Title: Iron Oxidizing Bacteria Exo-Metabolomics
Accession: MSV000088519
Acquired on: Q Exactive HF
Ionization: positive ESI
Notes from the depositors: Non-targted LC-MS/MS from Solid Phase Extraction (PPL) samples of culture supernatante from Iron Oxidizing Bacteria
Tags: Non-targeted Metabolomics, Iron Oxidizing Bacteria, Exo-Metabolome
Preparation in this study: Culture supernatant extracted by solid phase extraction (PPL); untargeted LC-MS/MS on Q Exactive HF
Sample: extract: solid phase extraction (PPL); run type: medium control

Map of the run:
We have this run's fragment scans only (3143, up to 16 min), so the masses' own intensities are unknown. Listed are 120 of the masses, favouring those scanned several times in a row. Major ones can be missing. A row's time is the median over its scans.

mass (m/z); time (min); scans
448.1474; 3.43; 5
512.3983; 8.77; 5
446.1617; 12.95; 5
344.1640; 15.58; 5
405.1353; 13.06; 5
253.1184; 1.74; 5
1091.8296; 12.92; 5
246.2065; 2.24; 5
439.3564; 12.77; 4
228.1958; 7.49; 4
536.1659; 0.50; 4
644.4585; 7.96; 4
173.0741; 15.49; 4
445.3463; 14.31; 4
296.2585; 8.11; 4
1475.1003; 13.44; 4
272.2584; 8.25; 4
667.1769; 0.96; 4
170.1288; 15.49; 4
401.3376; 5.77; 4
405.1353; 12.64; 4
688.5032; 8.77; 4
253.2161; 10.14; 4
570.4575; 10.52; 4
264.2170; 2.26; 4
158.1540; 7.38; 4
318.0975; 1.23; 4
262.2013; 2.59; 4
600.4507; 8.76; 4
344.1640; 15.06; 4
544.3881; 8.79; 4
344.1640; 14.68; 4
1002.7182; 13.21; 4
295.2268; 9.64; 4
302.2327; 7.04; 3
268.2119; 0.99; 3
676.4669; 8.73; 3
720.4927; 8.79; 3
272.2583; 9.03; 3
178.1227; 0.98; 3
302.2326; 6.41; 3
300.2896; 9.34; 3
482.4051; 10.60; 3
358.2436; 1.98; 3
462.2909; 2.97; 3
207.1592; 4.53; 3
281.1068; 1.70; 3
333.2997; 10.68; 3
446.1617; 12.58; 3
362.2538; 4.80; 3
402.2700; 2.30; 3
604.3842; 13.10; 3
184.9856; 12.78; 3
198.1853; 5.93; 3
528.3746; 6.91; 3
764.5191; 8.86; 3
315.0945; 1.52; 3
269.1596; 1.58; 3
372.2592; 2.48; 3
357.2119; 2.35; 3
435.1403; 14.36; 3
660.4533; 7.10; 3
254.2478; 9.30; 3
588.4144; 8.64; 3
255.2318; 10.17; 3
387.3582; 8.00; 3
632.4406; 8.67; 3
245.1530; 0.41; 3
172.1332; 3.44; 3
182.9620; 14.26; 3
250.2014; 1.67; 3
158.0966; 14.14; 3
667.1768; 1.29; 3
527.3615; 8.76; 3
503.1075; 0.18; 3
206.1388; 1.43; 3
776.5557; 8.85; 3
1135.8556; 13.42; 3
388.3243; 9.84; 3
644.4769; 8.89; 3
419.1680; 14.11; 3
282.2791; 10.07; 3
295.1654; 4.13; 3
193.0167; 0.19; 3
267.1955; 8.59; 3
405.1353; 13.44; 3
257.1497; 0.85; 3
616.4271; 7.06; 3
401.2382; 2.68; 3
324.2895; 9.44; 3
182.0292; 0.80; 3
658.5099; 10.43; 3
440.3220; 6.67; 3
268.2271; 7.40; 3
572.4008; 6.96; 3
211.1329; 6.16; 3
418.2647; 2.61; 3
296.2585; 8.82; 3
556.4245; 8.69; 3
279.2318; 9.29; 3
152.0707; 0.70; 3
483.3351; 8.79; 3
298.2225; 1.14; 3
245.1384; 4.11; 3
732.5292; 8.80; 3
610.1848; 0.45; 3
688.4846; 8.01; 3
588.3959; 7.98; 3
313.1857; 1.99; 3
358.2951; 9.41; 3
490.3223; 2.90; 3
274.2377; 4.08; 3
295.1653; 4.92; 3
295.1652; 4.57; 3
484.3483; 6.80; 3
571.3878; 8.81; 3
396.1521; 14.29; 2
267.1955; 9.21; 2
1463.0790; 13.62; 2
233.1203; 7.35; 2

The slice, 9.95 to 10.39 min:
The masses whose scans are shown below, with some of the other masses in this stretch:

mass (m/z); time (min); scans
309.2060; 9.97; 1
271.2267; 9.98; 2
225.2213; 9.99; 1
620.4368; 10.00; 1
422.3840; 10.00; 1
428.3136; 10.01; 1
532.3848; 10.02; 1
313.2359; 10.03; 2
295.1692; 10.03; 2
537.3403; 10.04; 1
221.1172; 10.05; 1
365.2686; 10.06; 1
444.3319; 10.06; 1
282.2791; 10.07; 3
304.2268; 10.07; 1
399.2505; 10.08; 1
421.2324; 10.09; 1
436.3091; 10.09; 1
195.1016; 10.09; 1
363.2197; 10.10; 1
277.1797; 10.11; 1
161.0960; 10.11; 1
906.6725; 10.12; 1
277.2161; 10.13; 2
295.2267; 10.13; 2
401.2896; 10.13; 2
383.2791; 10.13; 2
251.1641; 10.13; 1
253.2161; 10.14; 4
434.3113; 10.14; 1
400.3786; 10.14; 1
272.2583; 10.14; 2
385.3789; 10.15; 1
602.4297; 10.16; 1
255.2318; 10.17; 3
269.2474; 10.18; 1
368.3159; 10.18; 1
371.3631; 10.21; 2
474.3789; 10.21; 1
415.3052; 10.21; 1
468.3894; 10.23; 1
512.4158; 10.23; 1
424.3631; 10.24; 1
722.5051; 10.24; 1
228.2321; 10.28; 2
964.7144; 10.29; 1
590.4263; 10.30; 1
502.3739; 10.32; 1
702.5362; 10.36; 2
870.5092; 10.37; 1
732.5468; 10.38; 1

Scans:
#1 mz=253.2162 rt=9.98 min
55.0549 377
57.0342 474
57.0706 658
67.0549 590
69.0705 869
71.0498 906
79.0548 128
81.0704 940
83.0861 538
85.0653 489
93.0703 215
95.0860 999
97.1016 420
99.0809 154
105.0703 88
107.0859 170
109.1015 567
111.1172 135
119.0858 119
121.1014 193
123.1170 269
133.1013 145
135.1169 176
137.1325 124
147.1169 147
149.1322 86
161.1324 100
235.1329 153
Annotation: Ion formula C16H29O2+; adduct and structure open. Confidence 1.00. Class: Fatty Acyls.
Peak formulas, by exact mass: 55.0549 = C4H7+ (loss of C12H22O2); 57.0342 = C3H5O+ (loss of C13H24O); 57.0706 = C4H9+ (loss of C12H20O2); 67.0549 = C5H7+ (loss of C11H22O2); 69.0705 = C5H9+ (loss of C11H20O2); 71.0498 = C4H7O+ (loss of C12H22O); 79.0548 = C6H7+ (loss of C10H22O2); 81.0704 = C6H9+ (loss of C10H20O2); 83.0861 = C6H11+ (loss of C10H18O2); 85.0653 = C5H9O+ (loss of C11H20O); 93.0703 = C7H9+ (loss of C9H20O2); 95.0860 = C7H11+ (loss of C9H18O2); 97.1016 = C7H13+ (loss of C9H16O2); 99.0809 = C6H11O+ (loss of C10H18O); 105.0703 = C8H9+; 107.0859 = C8H11+ (loss of C8H18O2); 109.1015 = C8H13+ (loss of C8H16O2); 111.1172 = C8H15+ (loss of C8H14O2); 119.0858 = C9H11+; 121.1014 = C9H13+ (loss of C7H16O2); 123.1170 = C9H15+ (loss of C7H14O2); 133.1013 = C10H13+; 135.1169 = C10H15+ (loss of C6H14O2); 137.1325 = C10H17+ (loss of C6H12O2); 149.1322 = C11H17+ (loss of C5H12O2)

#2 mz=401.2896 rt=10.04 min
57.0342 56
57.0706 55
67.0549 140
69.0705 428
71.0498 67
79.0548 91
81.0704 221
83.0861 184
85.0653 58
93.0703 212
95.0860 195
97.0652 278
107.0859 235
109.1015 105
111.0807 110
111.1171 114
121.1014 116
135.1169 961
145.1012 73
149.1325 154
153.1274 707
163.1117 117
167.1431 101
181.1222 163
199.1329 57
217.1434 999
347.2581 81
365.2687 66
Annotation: Ion C22H41O6+, likely [M+H]+ of C22H40O6; structure open. Confidence 0.98. Class: Fatty Acyls.
Peak formulas, by exact mass: 57.0342 = C3H5O+; 57.0706 = C4H9+; 67.0549 = C5H7+; 69.0705 = C5H9+; 71.0498 = C4H7O+; 79.0548 = C6H7+; 81.0704 = C6H9+; 83.0861 = C6H11+; 85.0653 = C5H9O+; 93.0703 = C7H9+; 95.0860 = C7H11+; 97.0652 = C6H9O+; 107.0859 = C8H11+; 109.1015 = C8H13+; 111.0807 = C7H11O+; 111.1171 = C8H15+; 121.1014 = C9H13+; 135.1169 = C10H15+; 145.1012 = C11H13+; 149.1325 = C11H17+; 153.1274 = C10H17O+; 163.1117 = C11H15O+; 167.1431 = C11H19O+; 181.1222 = C11H17O2+; 199.1329 = C11H19O3+; 217.1434 = C11H21O4+ (loss of C11H20O2)

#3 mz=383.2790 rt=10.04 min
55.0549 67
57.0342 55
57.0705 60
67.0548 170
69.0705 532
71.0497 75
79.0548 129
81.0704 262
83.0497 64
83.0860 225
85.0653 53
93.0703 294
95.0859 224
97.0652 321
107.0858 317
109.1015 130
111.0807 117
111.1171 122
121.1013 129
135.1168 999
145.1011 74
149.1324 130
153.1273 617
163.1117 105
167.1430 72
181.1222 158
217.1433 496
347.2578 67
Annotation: Ion C22H39O5+, likely [M+H]+ of C22H38O5; structure open. Confidence 0.83.
Structure candidates for C22H38O5 [M+H]+, most likely first: 9% C=CCCCCCCCCC(=O)OC(=O)CCCCCCCCCC(=O)O (in silico); 3% 10-(3-formyloxy-3-oxopropyl)octadec-8-enoic acid, CCCCCCCCC(C=CCCCCCCC(=O)O)CCC(=O)OC=O; 88% something else
Peak formulas, by exact mass: 55.0549 = C4H7+; 57.0342 = C3H5O+; 57.0705 = C4H9+; 67.0548 = C5H7+; 69.0705 = C5H9+; 71.0497 = C4H7O+; 79.0548 = C6H7+; 81.0704 = C6H9+; 83.0497 = C5H7O+; 83.0860 = C6H11+; 85.0653 = C5H9O+; 93.0703 = C7H9+; 95.0859 = C7H11+; 97.0652 = C6H9O+; 107.0858 = C8H11+; 109.1015 = C8H13+; 111.0807 = C7H11O+; 111.1171 = C8H15+; 121.1013 = C9H13+; 135.1168 = C10H15+; 145.1011 = C11H13+; 149.1324 = C11H17+; 153.1273 = C10H17O+; 163.1117 = C11H15O+; 167.1430 = C11H19O+; 181.1222 = C11H17O2+; 217.1433 = C11H21O4+ (loss of C11H18O)

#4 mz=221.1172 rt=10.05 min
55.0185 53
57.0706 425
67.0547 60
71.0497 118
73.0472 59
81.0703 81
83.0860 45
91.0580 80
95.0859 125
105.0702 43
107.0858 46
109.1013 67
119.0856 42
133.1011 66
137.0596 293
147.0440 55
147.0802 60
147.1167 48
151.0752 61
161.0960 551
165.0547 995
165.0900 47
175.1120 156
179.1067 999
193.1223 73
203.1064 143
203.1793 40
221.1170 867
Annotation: Ion C13H17O3+, likely [M+H]+ of C13H16O3; structure open. Confidence 0.78.
Structure candidates for C13H16O3 [M+H]+, most likely first: 29% CC(=O)C=CC12OC1(C)C=CC(=O)C2(C)C; 5% 7-tert-butyl-1-oxaspiro[4.5]deca-6,9-diene-2,8-dione, CC(C)(C)C1=CC2(C=CC1=O)CCC(=O)O2; 66% something else
Peak formulas, by exact mass: 55.0185 = C3H3O+ (loss of C10H14O2); 57.0706 = C4H9+ (loss of C9H8O3); 67.0547 = C5H7+ (loss of C8H10O3); 71.0497 = C4H7O+ (loss of C9H10O2); 81.0703 = C6H9+ (loss of C7H8O3); 83.0860 = C6H11+ (loss of C7H6O3); 95.0859 = C7H11+ (loss of C6H6O3); 105.0702 = C8H9+ (loss of C5H8O3); 107.0858 = C8H11+ (loss of C5H6O3); 109.1013 = C8H13+ (loss of C5H4O3); 119.0856 = C9H11+ (loss of C4H6O3); 133.1011 = C10H13+ (loss of C3H4O3); 137.0596 = C8H9O2+ (loss of C5H8O); 147.0440 = C9H7O2+ (loss of C4H10O); 147.0802 = C10H11O+ (loss of C3H6O2); 147.1167 = C11H15+ (loss of C2H2O3); 151.0752 = C9H11O2+ (loss of C4H6O); 161.0960 = C11H13O+ (loss of C2H4O2); 165.0547 = C9H9O3+ (loss of C4H8); 175.1120 = C12H15O+ (loss of CH2O2); 179.1067 = C11H15O2+ (loss of C2H2O); 193.1223 = C12H17O2+ (loss of CO); 203.1064 = C13H15O2+ (loss of H2O); 221.1170 = precursor

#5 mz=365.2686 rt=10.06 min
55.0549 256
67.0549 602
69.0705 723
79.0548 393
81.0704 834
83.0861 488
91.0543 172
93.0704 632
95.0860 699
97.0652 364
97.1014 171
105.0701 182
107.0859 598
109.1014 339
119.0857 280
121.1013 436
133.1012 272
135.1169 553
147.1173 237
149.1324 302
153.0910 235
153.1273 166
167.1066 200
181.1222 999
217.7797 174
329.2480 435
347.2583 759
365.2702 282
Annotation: Comes out with scan 2, and together they fit one molecule, C22H40O6, as [M+H]+ there and [M+H-2H2O]+ here. The ion is then C22H37O4+.
Peak formulas, by exact mass: 55.0549 = C4H7+; 67.0549 = C5H7+; 69.0705 = C5H9+; 79.0548 = C6H7+; 81.0704 = C6H9+; 83.0861 = C6H11+; 91.0543 = C7H7+; 93.0704 = C7H9+; 95.0860 = C7H11+; 97.0652 = C6H9O+; 97.1014 = C7H13+; 105.0701 = C8H9+; 107.0859 = C8H11+; 109.1014 = C8H13+; 119.0857 = C9H11+; 121.1013 = C9H13+; 133.1012 = C10H13+; 135.1169 = C10H15+; 147.1173 = C11H15+; 149.1324 = C11H17+; 153.0910 = C9H13O2+; 153.1273 = C10H17O+; 167.1066 = C10H15O2+ (loss of C12H22O2); 181.1222 = C11H17O2+ (loss of C11H20O2); 329.2480 = C22H33O2+ (loss of 2 H2O); 347.2583 = C22H35O3+ (loss of H2O); 365.2702 = precursor

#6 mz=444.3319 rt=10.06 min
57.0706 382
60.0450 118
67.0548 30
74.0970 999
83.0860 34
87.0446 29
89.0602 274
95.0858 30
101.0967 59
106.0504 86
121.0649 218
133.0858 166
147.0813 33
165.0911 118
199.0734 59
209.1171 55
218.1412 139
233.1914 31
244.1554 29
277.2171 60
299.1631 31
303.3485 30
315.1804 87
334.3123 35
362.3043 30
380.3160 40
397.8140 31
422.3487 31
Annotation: Ion formula C24H46NO6+; adduct and structure open. Confidence 1.00. Class: Benzene and substituted derivatives.
Peak formulas, by exact mass: 57.0706 = C4H9+; 101.0967 = C6H13O+; 121.0649 = C8H9O+; 165.0911 = C10H13O2+; 209.1171 = C12H17O3+; 315.1804 = C16H27O6+ (loss of C8H19N)

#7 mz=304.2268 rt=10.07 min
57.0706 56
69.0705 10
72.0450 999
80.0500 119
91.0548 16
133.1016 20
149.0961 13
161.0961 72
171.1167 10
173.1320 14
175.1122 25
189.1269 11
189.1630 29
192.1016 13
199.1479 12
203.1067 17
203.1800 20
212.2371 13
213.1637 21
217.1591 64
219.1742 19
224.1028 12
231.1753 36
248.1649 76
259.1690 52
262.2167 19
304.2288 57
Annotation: Ion formula C19H30NO2+; adduct and structure open. Confidence 0.99.
Peak formulas, by exact mass: 57.0706 = C4H9+; 72.0450 = C3H6NO+; 80.0500 = C5H6N+; 161.0961 = C11H13O+ (loss of C8H17NO); 217.1591 = C15H21O+ (loss of C4H9NO); 248.1649 = C15H22NO2+ (loss of C4H8); 304.2288 = precursor

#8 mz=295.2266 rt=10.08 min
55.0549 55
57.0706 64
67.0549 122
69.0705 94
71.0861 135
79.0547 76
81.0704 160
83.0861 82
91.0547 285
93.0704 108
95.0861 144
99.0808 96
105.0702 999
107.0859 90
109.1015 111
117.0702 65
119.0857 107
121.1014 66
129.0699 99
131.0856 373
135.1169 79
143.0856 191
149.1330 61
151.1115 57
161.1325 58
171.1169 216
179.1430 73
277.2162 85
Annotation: Ion formula C18H31O3+; adduct and structure open. Confidence 1.00.
Peak formulas, by exact mass: 55.0549 = C4H7+; 57.0706 = C4H9+; 67.0549 = C5H7+; 69.0705 = C5H9+; 71.0861 = C5H11+; 79.0547 = C6H7+; 81.0704 = C6H9+; 83.0861 = C6H11+; 91.0547 = C7H7+; 93.0704 = C7H9+; 95.0861 = C7H11+; 99.0808 = C6H11O+ (loss of C12H20O2); 105.0702 = C8H9+ (loss of C10H22O3); 107.0859 = C8H11+ (loss of C10H20O3); 109.1015 = C8H13+ (loss of C10H18O3); 117.0702 = C9H9+; 119.0857 = C9H11+ (loss of C9H20O3); 121.1014 = C9H13+ (loss of C9H18O3); 129.0699 = C10H9+; 131.0856 = C10H11+; 135.1169 = C10H15+ (loss of C8H16O3); 143.0856 = C11H11+; 149.1330 = C11H17+ (loss of C7H14O3); 151.1115 = C10H15O+ (loss of C8H16O2); 161.1325 = C12H17+ (loss of C6H14O3); 179.1430 = C12H19O+ (loss of C6H12O2); 277.2162 = C18H29O2+ (loss of H2O)

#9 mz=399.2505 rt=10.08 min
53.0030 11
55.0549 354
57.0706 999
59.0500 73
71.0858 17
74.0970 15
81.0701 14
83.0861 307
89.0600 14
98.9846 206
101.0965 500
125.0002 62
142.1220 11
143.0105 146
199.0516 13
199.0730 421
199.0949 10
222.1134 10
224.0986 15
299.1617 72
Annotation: Neutral formula C18H39O7P ([M+H]+); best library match Tri(butoxyethyl)phosphate, SMILES CCCCOCCOP(=O)(OCCOCCCC)OCCOCCCC. Compound class: Organic acids and derivatives / Organic phosphoric acids and derivatives.
Peak formulas, by exact mass: 53.0030 = C3HO+; 55.0549 = C4H7+; 57.0706 = C4H9+; 59.0500 = C3H7O+; 83.0861 = C6H11+; 89.0600 = C4H9O2+; 98.9846 = H4O4P+; 101.0965 = C6H13O+; 125.0002 = C2H6O4P+; 143.0105 = C2H8O5P+; 199.0730 = C6H16O5P+

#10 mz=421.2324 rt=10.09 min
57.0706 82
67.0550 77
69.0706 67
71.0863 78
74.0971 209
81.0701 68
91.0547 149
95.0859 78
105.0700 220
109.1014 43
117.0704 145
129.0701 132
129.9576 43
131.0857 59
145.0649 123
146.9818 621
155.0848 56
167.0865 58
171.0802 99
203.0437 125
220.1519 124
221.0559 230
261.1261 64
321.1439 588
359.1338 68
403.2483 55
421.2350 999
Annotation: Appears at about the same time as scan 9, and together they fit one molecule, C18H39O7P, as [M+H]+ there and [M+Na]+ here. Likely Tri(butoxyethyl)phosphate, CCCCOCCOP(=O)(OCCOCCCC)OCCOCCCC (C18H39O7P, [M+Na]+). Confidence 0.77. Class: Organic phosphoric acids and derivatives.
Structure candidates for C18H39O7P [M+Na]+, most likely first: 77% Tri(butoxyethyl)phosphate, CCCCOCCOP(=O)(OCCOCCCC)OCCOCCCC; 5% tris[2-(2-methylpropoxy)ethyl] phosphate, CC(C)COCCOP(=O)(OCCOCC(C)C)OCCOCC(C)C; 18% something else
Peak formulas, by exact mass: 57.0706 = C4H9+ from *CCCC; 67.0550 = C5H7+; 69.0706 = C5H9+; 71.0863 = C5H11+; 81.0701 = C6H9+; 91.0547 = C7H7+; 95.0859 = C7H11+; 105.0700 = C8H9+; 109.1014 = C8H13+; 117.0704 = C9H9+; 129.0701 = C10H9+; 131.0857 = C10H11+; 145.0649 = C10H9O+; 146.9818 = C2H5NaO4P+; 167.0865 = C13H11+; 171.0802 = C12H11O+; 221.0559 = C6H15NaO5P+; 421.2350 = precursor

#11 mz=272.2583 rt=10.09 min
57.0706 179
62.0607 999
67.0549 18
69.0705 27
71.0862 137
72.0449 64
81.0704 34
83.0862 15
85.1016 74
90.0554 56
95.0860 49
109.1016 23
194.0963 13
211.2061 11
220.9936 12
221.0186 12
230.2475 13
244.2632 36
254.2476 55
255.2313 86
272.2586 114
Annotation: C16H33NO2, seen as [M+H]+. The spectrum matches Myristoyl Ethanolamide, CCCCCCCCCCCCCC(=O)NCCO (MSI level 2). In shorthand, NAE 14:0. Chain, branch and double-bond positions are not determined. Belongs to Organic nitrogen compounds / Organonitrogen compounds.
Peak formulas, by exact mass: 57.0706 = C4H9+; 62.0607 = C2H8NO+; 67.0549 = C5H7+; 69.0705 = C5H9+; 71.0862 = C5H11+; 81.0704 = C6H9+; 83.0862 = C6H11+ (loss of C10H23NO2); 85.1016 = C6H13+ (loss of C10H21NO2); 95.0860 = C7H11+; 272.2586 = precursor

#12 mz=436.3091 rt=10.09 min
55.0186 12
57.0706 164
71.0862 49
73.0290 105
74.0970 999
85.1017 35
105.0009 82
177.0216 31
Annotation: Candidate ion formulas, none certain: C22H46NO5S+, score 0.59; C24H43N3O2P+, score 0.10. Assuming C22H46NO5S+: fragment formulas: 105.0009 C3H5O2S+, 74.0970 C4H12N+, 73.0290 C3H5O2+, 71.0862 C5H11+, 57.0706 C4H9+. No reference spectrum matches.

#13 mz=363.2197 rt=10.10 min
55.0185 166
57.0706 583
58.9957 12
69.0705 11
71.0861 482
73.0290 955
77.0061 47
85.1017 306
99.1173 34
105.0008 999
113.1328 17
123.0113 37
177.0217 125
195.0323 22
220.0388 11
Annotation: Tentative composition C18H35O5S+. Confidence 0.80.
Structure candidates for C18H34O5S [M+H]+, most likely first: 17% CCCCCCCCCCCCOC(=O)CCS(=O)CCC(=O)O (in silico); 83% something else
Peak formulas, by exact mass: 55.0185 = C3H3O+; 57.0706 = C4H9+; 71.0861 = C5H11+; 73.0290 = C3H5O2+; 77.0061 = C2H5OS+; 85.1017 = C6H13+; 105.0008 = C3H5O2S+; 177.0217 = C6H9O4S+ (loss of C12H26O)

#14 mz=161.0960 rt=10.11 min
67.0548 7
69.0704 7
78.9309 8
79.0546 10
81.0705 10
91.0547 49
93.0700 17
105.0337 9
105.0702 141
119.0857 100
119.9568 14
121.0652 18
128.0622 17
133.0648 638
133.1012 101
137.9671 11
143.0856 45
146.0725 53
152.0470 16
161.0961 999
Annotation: Ion formula C11H13O+; adduct and structure open. Confidence 1.00.
Peak formulas, by exact mass: 91.0547 = C7H7+ (loss of C4H6O); 105.0702 = C8H9+ (loss of C3H4O); 119.0857 = C9H11+ (loss of C2H2O); 133.0648 = C9H9O+ (loss of C2H4); 133.1012 = C10H13+ (loss of CO); 143.0856 = C11H11+ (loss of H2O); 161.0961 = precursor

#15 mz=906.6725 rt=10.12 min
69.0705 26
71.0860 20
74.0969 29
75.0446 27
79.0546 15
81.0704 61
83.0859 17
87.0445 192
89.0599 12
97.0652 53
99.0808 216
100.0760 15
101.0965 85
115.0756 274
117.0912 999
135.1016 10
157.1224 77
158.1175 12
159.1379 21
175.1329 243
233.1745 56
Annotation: Likely CC(O)COC(C)COC(C)COC(C)COC(C)COC(C)COC(C)COC(C)COC(C)COC(C)COC(C)COC(C)COC(C)COC(C)COC(C)CO (C45H92O16, [M+NH4]+). Confidence 0.77. Class: Organooxygen compounds.
Structure candidates for C45H92O16 [M+NH4]+, most likely first: 77% CC(O)COC(C)COC(C)COC(C)COC(C)COC(C)COC(C)COC(C)COC(C)COC(C)COC(C)COC(C)COC(C)COC(C)COC(C)CO; 23% something else
Peak formulas, by exact mass: 81.0704 = C6H9+; 87.0445 = C4H7O2+; 97.0652 = C6H9O+; 99.0808 = C6H11O+; 101.0965 = C6H13O+; 115.0756 = C6H11O2+; 117.0912 = C6H13O2+; 157.1224 = C9H17O2+; 175.1329 = C9H19O3+

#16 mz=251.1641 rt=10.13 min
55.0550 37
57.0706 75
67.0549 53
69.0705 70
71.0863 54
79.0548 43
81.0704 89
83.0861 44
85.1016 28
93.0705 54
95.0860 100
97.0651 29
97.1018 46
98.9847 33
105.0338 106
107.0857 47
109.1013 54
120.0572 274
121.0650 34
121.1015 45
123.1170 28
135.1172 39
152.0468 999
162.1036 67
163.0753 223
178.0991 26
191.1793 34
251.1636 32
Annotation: Ion formula C15H23O3+; adduct and structure open. Confidence 0.96.
Peak formulas, by exact mass: 57.0706 = C4H9+ (loss of C11H14O3); 67.0549 = C5H7+ (loss of C10H16O3); 69.0705 = C5H9+ (loss of C10H14O3); 71.0863 = C5H11+ (loss of C10H12O3); 79.0548 = C6H7+ (loss of C9H16O3); 81.0704 = C6H9+ (loss of C9H14O3); 83.0861 = C6H11+ (loss of C9H12O3); 93.0705 = C7H9+ (loss of C8H14O3); 95.0860 = C7H11+ (loss of C8H12O3); 97.1018 = C7H13+ (loss of C8H10O3); 105.0338 = C7H5O+ (loss of C8H18O2); 107.0857 = C8H11+ (loss of C7H12O3); 109.1013 = C8H13+ (loss of C7H10O3); 120.0572 = C8H8O+•; 121.1015 = C9H13+ (loss of C6H10O3); 152.0468 = C8H8O3+•; 163.0753 = C10H11O2+ (loss of C5H12O); 251.1636 = precursor

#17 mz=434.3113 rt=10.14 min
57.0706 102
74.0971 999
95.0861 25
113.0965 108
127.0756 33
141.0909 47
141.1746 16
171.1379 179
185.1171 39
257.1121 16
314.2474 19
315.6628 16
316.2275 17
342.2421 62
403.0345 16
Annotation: Tentative composition C22H44NO7+. Confidence 0.80.
Peak formulas, by exact mass: 57.0706 = C4H9+; 113.0965 = C7H13O+; 141.0909 = C8H13O2+; 171.1379 = C10H19O2+

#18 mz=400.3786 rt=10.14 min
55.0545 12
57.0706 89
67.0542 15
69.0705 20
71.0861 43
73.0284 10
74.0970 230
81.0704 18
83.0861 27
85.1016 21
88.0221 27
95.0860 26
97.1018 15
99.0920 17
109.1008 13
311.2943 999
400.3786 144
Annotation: Ion C24H50NO3+, likely [M]+ of C24H50NO3; structure open.

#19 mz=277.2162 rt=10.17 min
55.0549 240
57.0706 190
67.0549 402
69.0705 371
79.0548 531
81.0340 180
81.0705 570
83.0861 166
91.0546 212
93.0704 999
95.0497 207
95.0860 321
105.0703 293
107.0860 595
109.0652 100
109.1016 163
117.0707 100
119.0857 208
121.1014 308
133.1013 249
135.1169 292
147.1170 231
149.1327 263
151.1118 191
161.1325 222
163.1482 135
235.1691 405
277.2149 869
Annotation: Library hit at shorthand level: FA 18:4 | C18H28O2 | [M+H]+. (fatty acid).
Peak formulas, by exact mass: 55.0549 = C4H7+; 57.0706 = C4H9+; 67.0549 = C5H7+; 69.0705 = C5H9+; 79.0548 = C6H7+ (loss of C12H22O2); 81.0340 = C5H5O+ (loss of C13H24O); 81.0705 = C6H9+ (loss of C12H20O2); 83.0861 = C6H11+ (loss of C12H18O2); 91.0546 = C7H7+ (loss of C11H22O2); 93.0704 = C7H9+ (loss of C11H20O2); 95.0497 = C6H7O+ (loss of C12H22O); 95.0860 = C7H11+ (loss of C11H18O2); 105.0703 = C8H9+ (loss of C10H20O2); 107.0860 = C8H11+ (loss of C10H18O2); 109.0652 = C7H9O+ (loss of C11H20O); 109.1016 = C8H13+ (loss of C10H16O2); 117.0707 = C9H9+ (loss of C9H20O2); 119.0857 = C9H11+ (loss of C9H18O2); 121.1014 = C9H13+ (loss of C9H16O2); 133.1013 = C10H13+ (loss of C8H16O2); 135.1169 = C10H15+ (loss of C8H14O2); 147.1170 = C11H15+ (loss of C7H14O2); 149.1327 = C11H17+ (loss of C7H12O2); 151.1118 = C10H15O+ (loss of C8H14O); 161.1325 = C12H17+ (loss of C6H12O2); 163.1482 = C12H19+ (loss of C6H10O2); 277.2149 = precursor

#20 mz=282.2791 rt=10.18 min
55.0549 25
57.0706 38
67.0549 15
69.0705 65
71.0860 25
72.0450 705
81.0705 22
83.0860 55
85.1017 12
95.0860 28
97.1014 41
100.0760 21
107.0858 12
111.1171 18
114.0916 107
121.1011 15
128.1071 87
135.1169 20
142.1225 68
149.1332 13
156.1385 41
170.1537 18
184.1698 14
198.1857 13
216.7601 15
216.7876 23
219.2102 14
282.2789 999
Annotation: Tentatively the lipid FA 16:1 amide of dimethylamine (C18H35NO, [M+H]+). Confidence 0.60.
Peak formulas, by exact mass: 57.0706 = C4H9+; 69.0705 = C5H9+; 72.0450 = C3H6NO+; 83.0860 = C6H11+ (loss of C12H25NO); 97.1014 = C7H13+ (loss of C11H23NO); 114.0916 = C6H12NO+ (loss of C12H24); 128.1071 = C7H14NO+ (loss of C11H22); 142.1225 = C8H16NO+ (loss of C10H20); 156.1385 = C9H18NO+ (loss of C9H18); 282.2789 = precursor

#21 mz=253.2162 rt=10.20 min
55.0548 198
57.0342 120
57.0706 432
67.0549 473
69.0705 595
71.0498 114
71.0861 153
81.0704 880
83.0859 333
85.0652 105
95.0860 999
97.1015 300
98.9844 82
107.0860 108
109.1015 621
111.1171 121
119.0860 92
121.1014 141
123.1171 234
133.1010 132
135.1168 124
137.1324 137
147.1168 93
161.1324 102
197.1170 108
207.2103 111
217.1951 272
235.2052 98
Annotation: Ion formula C16H29O2+; adduct and structure open. Confidence 1.00. Class: Fatty Acyls.
Peak formulas, by exact mass: 55.0548 = C4H7+ (loss of C12H22O2); 57.0342 = C3H5O+ (loss of C13H24O); 57.0706 = C4H9+ (loss of C12H20O2); 67.0549 = C5H7+ (loss of C11H22O2); 69.0705 = C5H9+ (loss of C11H20O2); 71.0498 = C4H7O+ (loss of C12H22O); 71.0861 = C5H11+ (loss of C11H18O2); 81.0704 = C6H9+ (loss of C10H20O2); 83.0859 = C6H11+ (loss of C10H18O2); 85.0652 = C5H9O+ (loss of C11H20O); 95.0860 = C7H11+ (loss of C9H18O2); 97.1015 = C7H13+ (loss of C9H16O2); 107.0860 = C8H11+ (loss of C8H18O2); 109.1015 = C8H13+ (loss of C8H16O2); 111.1171 = C8H15+ (loss of C8H14O2); 119.0860 = C9H11+; 121.1014 = C9H13+ (loss of C7H16O2); 123.1171 = C9H15+ (loss of C7H14O2); 133.1010 = C10H13+; 135.1168 = C10H15+ (loss of C6H14O2); 137.1324 = C10H17+ (loss of C6H12O2); 217.1951 = C16H25+ (loss of 2 H2O)

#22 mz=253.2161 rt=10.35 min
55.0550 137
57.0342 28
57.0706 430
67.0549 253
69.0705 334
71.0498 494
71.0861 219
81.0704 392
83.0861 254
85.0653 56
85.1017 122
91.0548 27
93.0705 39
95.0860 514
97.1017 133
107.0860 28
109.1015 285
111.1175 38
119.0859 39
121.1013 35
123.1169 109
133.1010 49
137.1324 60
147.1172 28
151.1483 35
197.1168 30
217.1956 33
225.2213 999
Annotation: Ion formula C16H29O2+; adduct and structure open. Confidence 1.00. Class: Fatty Acyls.
Peak formulas, by exact mass: 55.0550 = C4H7+ (loss of C12H22O2); 57.0706 = C4H9+ (loss of C12H20O2); 67.0549 = C5H7+ (loss of C11H22O2); 69.0705 = C5H9+ (loss of C11H20O2); 71.0498 = C4H7O+ (loss of C12H22O); 71.0861 = C5H11+ (loss of C11H18O2); 81.0704 = C6H9+ (loss of C10H20O2); 83.0861 = C6H11+ (loss of C10H18O2); 85.0653 = C5H9O+ (loss of C11H20O); 85.1017 = C6H13+ (loss of C10H16O2); 95.0860 = C7H11+ (loss of C9H18O2); 97.1017 = C7H13+ (loss of C9H16O2); 109.1015 = C8H13+ (loss of C8H16O2); 123.1169 = C9H15+ (loss of C7H14O2); 133.1010 = C10H13+; 137.1324 = C10H17+ (loss of C6H12O2); 225.2213 = C15H29O+ (loss of CO)

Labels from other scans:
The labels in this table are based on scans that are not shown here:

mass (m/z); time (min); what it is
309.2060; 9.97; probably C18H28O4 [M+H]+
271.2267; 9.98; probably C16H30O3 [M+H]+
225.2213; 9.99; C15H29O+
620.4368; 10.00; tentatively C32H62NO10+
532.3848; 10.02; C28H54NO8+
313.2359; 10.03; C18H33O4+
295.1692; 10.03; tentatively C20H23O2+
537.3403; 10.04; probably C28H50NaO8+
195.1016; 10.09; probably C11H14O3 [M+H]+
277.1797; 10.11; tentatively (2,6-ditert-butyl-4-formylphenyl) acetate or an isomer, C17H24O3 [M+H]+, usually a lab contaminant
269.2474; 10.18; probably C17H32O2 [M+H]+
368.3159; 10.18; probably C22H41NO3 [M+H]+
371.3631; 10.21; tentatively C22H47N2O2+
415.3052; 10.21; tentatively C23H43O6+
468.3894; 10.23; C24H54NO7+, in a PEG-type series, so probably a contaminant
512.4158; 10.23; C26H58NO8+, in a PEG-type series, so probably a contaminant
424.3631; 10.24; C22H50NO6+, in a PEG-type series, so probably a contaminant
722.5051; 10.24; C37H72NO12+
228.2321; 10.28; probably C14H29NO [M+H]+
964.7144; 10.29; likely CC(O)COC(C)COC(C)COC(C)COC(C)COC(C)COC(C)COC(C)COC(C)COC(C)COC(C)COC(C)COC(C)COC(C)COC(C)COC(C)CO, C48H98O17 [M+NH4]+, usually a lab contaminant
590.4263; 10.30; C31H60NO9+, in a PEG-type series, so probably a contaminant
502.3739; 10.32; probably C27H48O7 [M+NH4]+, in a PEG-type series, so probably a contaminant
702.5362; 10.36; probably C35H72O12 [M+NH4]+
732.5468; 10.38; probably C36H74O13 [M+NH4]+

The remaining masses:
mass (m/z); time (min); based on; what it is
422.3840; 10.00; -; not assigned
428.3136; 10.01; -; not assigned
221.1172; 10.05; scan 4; probably C13H16O3 [M+H]+
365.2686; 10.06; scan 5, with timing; probably [M+H-2H2O]+ of the molecule that gives 401.2896 (C22H40O6)
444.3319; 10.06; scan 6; C24H46NO6+
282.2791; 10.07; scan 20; tentatively FA 16:1 amide of dimethylamine, C18H35NO [M+H]+
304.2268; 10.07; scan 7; C19H30NO2+
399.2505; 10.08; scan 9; putatively Tri(butoxyethyl)phosphate, C18H39O7P [M+H]+, usually a lab contaminant
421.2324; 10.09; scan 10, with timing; probably [M+Na]+ of the molecule that gives 399.2505 (putatively Tri(butoxyethyl)phosphate), usually a lab contaminant
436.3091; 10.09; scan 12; not assigned
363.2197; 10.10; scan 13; tentatively C18H35O5S+
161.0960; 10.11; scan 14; C11H13O+
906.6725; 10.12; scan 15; likely CC(O)COC(C)COC(C)COC(C)COC(C)COC(C)COC(C)COC(C)COC(C)COC(C)COC(C)COC(C)COC(C)COC(C)COC(C)CO, C45H92O16 [M+NH4]+, usually a lab contaminant
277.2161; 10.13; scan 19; putatively FA 18:4, C18H28O2 [M+H]+
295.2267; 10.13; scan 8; C18H31O3+
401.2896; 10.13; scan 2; probably C22H40O6 [M+H]+
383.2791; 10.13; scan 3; probably C22H38O5 [M+H]+
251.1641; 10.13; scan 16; C15H23O3+
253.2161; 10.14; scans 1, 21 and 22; C16H29O2+
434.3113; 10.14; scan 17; tentatively C22H44NO7+
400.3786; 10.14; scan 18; probably C24H50NO3 [M]+
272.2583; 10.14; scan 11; putatively Myristoyl Ethanolamide or an isomer, C16H33NO2 [M+H]+
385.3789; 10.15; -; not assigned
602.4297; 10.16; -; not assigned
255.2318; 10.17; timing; probably [M+H-NH3]+ of the molecule that gives 272.2583 (putatively Myristoyl Ethanolamide or an isomer)
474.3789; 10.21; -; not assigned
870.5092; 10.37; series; probably an ethoxylated polymer, one of a series 44.026 Da apart in neutral mass

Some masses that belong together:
- At 10.08 min, 2 masses probably come from one molecule, putatively Tri(butoxyethyl)phosphate (C18H39O7P), usually a lab contaminant: 399.2505 [M+H]+ and 421.2324 [M+Na]+.
- At 10.13 min, 2 masses probably come from one molecule, C22H40O6: 401.2896 [M+H]+ and 365.2686 [M+H-2H2O]+.
- At 10.14 min, 2 masses probably come from one molecule, putatively Myristoyl Ethanolamide or an isomer (C16H33NO2): 272.2583 [M+H]+ and 255.2318 [M+H-NH3]+.